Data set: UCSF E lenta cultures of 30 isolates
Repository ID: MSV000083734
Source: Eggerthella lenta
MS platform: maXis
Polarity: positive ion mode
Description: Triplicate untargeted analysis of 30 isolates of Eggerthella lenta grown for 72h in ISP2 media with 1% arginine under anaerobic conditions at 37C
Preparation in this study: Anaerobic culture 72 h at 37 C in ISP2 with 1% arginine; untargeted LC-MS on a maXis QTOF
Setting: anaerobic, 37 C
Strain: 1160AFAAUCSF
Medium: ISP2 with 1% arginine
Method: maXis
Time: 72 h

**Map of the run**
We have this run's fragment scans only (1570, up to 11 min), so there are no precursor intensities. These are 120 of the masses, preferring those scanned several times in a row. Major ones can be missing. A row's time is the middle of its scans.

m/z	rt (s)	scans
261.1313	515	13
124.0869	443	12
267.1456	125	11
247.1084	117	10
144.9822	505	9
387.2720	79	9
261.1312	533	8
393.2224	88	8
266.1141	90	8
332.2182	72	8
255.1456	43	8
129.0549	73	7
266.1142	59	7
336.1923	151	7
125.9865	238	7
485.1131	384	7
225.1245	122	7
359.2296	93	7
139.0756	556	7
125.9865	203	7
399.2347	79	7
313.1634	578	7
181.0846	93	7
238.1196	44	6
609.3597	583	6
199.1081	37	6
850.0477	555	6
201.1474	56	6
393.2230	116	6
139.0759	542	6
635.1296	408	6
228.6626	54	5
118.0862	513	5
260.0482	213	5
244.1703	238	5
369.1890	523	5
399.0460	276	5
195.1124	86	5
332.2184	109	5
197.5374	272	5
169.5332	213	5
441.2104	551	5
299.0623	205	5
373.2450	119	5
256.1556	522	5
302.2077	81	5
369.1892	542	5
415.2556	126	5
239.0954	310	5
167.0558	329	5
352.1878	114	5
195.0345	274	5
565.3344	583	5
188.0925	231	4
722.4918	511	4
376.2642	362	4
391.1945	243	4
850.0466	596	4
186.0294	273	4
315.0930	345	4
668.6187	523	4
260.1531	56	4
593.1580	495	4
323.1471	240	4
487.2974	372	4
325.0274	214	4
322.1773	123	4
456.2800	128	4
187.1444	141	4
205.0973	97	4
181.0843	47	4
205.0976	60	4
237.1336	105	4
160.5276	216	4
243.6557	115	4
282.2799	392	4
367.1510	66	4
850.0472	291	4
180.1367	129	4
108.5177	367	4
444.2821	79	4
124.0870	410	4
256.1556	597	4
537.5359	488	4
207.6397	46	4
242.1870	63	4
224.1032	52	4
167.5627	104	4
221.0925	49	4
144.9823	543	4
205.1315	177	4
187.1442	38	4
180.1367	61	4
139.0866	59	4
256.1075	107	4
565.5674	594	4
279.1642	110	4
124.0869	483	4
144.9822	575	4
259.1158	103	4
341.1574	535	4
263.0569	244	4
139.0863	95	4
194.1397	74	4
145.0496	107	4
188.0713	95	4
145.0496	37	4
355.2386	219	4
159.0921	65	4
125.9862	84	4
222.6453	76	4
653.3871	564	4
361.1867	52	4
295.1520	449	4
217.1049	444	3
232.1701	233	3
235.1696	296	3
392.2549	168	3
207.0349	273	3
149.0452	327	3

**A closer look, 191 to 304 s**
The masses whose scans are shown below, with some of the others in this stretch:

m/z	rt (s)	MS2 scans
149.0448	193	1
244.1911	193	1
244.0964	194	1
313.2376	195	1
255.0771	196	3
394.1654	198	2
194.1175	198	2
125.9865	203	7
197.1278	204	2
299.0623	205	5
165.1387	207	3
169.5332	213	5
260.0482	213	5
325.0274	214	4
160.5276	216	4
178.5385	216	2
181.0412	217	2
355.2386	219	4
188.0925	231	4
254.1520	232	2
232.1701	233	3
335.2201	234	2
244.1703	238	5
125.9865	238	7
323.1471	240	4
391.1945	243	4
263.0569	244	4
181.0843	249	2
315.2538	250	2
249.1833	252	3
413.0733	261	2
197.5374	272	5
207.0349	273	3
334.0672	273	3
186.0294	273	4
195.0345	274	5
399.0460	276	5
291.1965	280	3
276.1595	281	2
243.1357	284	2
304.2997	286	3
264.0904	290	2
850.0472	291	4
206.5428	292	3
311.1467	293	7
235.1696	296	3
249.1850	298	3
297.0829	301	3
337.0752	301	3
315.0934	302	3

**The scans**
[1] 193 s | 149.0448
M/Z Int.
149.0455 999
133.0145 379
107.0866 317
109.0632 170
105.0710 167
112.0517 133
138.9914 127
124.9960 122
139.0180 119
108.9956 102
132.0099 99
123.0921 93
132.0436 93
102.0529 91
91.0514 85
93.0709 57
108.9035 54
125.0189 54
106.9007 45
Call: Ion formula probably C6H13S2+. A better scan would help confirm this.

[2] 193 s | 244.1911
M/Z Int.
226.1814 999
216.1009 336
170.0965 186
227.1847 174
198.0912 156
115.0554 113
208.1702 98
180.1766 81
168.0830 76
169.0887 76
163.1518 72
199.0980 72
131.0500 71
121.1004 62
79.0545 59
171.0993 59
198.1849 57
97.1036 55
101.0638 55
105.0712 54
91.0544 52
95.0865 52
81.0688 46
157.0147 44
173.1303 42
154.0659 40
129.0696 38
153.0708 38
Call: Tentatively N-Undecanoylglycine, CCCCCCCCCCC(=O)NCC(=O)O or a related isomer (C13H25NO3, [M+H]+). (p = 0.57).
Peak formulas, by exact mass: 226.1814 C13H24NO2+ (loss of H2O) | 208.1702 C13H22NO+ (loss of 2 H2O) | 198.1849 C12H24NO+ (loss of CH2O2) | 121.1004 C9H13+ | 115.0554 C9H7+ | 95.0865 C7H11+ | 91.0544 C7H7+ | 79.0545 C6H7+
Chance of each structure for C13H25NO3 [M+H]+: 40% N-Undecanoylglycine, CCCCCCCCCCC(=O)NCC(=O)O | 60% other

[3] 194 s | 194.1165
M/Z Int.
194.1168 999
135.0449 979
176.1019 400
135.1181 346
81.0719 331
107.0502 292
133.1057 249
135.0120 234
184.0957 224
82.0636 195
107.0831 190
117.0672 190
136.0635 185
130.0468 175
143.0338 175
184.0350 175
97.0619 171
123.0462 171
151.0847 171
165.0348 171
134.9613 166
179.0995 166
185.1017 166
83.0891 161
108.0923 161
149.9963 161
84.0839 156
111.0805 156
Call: Ion formula probably C11H16NO2+. A better scan would help confirm this. Much of the strong signal is not assigned to this ion.

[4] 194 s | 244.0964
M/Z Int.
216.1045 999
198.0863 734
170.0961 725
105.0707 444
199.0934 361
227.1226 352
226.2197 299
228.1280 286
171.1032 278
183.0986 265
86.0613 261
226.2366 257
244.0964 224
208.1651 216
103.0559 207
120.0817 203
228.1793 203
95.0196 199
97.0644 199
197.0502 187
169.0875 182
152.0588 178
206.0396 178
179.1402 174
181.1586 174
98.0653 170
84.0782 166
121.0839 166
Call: Ion formula C14H14NO3+; adduct and structure open. A better scan would help confirm this.

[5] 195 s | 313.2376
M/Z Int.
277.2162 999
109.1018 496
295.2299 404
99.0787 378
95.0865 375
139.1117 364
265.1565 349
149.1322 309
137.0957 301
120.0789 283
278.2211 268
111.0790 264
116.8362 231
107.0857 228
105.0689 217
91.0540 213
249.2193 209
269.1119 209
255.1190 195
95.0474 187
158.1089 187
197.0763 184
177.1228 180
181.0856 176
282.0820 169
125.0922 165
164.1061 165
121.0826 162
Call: Losses from the precursor: 2 H2O to 277.2162. Small ions: 149.1322 C11H17+, 109.1018 C8H13+, 107.0857 C8H11+, 95.0865 C7H11+, 91.0540 C7H7+. Possible markers: 91.0540 (benzyl or tropylium).

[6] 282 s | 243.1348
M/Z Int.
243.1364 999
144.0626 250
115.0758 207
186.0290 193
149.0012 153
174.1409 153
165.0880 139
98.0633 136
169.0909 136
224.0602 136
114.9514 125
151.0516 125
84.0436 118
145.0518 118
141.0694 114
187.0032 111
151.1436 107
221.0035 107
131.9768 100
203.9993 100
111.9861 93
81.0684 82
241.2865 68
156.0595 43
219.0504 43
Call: Losses from the precursor: C6H6 to 165.0880. Small ions: 115.0758 C6H11O2+.

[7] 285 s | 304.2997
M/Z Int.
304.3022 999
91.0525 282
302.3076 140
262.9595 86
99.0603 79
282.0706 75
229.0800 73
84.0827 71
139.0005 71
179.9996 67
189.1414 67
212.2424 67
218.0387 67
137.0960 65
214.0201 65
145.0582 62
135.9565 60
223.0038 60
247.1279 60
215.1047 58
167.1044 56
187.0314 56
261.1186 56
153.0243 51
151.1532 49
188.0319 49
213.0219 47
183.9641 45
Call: Ion formula probably C21H38N+.

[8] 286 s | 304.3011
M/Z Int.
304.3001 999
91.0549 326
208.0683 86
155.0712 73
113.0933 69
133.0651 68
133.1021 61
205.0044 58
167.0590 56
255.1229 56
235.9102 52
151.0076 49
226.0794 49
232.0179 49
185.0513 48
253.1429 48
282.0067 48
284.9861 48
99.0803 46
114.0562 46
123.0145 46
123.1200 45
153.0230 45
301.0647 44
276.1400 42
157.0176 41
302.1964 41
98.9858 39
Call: Ion formula probably C21H38N+.

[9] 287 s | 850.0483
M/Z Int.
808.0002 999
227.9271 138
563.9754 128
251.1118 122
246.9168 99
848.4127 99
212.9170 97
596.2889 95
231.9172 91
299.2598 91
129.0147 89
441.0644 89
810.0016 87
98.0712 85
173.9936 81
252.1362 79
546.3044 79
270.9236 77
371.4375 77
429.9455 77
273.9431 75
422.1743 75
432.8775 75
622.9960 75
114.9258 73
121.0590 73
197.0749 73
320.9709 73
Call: Losses from the precursor: C3H6 to 808.0002. Small ions: 98.0712 C4H8N3+.

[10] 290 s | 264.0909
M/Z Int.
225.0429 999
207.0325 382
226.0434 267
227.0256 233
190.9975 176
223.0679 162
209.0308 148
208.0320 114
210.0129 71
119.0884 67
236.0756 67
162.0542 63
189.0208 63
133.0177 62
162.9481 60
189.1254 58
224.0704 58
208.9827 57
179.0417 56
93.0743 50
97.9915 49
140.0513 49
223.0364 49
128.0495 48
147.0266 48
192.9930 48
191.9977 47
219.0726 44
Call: Reads as siloxane background ion. (p = 0.95)

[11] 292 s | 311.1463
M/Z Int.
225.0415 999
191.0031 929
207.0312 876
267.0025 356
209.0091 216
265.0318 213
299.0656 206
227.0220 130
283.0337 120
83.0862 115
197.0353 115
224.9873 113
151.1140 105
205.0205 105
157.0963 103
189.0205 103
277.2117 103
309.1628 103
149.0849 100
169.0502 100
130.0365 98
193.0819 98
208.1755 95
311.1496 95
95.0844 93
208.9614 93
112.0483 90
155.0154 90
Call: Reads as siloxane background ion. A better scan would help confirm this. (p = 0.93)

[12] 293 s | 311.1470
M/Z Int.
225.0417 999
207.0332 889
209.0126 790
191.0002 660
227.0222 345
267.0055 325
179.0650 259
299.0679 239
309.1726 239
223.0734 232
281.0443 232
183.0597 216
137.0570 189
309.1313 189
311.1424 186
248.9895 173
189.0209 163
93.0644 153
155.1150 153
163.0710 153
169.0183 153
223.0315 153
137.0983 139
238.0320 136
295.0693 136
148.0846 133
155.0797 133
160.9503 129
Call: Reads as siloxane background ion. A better scan would help confirm this. (p = 0.93)

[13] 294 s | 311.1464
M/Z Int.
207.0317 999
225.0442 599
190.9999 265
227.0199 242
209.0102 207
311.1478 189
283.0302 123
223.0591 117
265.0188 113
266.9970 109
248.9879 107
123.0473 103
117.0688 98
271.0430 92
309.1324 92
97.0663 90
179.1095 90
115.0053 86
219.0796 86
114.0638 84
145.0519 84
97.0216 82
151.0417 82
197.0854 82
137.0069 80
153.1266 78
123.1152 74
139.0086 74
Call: Reads as siloxane background ion. A better scan would help confirm this. (p = 0.93)

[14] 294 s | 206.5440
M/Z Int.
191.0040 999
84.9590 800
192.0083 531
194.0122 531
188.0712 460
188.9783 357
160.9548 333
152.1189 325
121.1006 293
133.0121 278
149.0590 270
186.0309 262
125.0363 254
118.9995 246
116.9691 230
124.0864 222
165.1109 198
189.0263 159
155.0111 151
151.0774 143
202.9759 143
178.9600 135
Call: No confident match or formula.

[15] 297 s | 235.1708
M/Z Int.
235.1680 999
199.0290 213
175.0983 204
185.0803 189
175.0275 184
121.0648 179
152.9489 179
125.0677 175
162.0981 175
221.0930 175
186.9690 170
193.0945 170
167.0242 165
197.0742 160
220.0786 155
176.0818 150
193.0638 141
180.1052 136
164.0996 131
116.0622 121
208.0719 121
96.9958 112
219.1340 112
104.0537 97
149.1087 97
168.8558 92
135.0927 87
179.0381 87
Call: Ion formula C15H23O2+; adduct and structure open. A better scan would help confirm this. Much of the strong signal is not assigned to this ion.

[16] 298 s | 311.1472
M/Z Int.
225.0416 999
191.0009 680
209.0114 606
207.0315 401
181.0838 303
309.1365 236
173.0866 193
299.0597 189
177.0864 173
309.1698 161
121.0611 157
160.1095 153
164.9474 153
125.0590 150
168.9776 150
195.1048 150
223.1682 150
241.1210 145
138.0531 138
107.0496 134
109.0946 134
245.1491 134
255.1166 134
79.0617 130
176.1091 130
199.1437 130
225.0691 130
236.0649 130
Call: Reads as siloxane background ion. A better scan would help confirm this. (p = 0.93)

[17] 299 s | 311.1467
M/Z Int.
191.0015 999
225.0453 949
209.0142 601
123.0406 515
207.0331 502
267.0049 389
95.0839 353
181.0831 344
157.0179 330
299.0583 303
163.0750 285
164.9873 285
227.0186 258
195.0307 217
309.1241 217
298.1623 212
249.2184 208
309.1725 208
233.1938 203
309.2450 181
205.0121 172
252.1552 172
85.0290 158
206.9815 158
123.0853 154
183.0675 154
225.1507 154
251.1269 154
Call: Reads as siloxane background ion. A better scan would help confirm this. (p = 0.93)

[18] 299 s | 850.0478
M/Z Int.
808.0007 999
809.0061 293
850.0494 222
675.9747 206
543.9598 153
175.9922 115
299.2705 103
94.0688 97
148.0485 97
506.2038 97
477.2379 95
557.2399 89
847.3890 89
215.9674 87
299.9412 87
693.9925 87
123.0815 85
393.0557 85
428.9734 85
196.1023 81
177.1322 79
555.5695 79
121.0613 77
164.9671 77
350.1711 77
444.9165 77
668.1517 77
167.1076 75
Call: Losses from the precursor: C3H6 to 808.0007. Small ions: 123.0815 C8H11O+.

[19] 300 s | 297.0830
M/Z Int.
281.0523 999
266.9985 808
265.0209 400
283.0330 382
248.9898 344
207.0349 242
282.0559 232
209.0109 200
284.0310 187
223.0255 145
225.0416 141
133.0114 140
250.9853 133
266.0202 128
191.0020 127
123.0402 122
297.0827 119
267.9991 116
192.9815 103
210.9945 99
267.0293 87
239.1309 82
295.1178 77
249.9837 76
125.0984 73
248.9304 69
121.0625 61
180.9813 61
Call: Reads as siloxane background ion. A better scan would help confirm this. (p = 0.93)

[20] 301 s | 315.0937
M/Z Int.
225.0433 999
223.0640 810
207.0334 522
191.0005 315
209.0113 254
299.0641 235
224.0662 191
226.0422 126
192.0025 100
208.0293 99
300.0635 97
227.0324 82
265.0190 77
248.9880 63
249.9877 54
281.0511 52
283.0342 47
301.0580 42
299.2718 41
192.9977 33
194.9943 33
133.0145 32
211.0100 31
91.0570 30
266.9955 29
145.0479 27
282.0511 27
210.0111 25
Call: Reads as siloxane background ion. (p = 0.95)

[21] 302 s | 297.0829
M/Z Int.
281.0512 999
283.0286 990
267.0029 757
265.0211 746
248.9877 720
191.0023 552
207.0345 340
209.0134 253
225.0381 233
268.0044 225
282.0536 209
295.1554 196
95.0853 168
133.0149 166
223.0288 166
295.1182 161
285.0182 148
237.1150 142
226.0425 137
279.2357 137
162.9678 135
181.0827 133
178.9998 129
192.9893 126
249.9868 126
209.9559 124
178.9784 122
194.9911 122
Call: Reads as siloxane background ion. A better scan would help confirm this. (p = 0.93)

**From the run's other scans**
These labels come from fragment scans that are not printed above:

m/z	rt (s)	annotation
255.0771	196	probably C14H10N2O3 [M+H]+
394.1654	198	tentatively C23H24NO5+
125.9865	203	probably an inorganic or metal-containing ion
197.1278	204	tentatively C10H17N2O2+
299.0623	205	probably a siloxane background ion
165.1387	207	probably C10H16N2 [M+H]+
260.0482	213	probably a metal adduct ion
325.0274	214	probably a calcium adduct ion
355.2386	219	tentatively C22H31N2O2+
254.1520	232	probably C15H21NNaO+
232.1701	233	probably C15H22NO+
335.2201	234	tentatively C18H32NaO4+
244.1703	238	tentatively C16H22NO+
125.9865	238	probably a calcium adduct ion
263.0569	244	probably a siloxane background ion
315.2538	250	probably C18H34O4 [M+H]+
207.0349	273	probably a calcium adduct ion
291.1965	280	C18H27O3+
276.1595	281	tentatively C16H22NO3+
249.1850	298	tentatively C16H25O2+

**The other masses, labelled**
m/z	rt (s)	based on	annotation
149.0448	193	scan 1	tentatively C6H13S2+
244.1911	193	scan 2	tentatively N-Undecanoylglycine or an isomer, C13H25NO3 [M+H]+
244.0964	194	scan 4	probably C14H14NO3+
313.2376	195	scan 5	no label
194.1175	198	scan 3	tentatively C11H16NO2+ (the spectrum may be mixed)
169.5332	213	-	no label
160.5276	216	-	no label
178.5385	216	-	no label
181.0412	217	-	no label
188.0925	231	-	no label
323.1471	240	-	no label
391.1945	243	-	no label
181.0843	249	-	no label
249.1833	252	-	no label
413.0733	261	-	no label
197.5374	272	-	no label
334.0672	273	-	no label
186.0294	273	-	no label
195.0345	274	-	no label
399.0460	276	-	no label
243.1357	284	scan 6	no label
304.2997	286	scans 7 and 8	tentatively C21H38N+
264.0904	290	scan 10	probably a siloxane background ion
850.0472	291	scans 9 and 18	no label
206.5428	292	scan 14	no label
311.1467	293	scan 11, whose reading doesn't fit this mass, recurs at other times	no label (perhaps background, or a peak's tail)
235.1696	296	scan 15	probably C15H23O2+ (the spectrum may be mixed)
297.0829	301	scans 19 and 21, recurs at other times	probably a siloxane background ion (perhaps background, or a peak's tail)
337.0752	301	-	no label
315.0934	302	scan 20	probably a siloxane background ion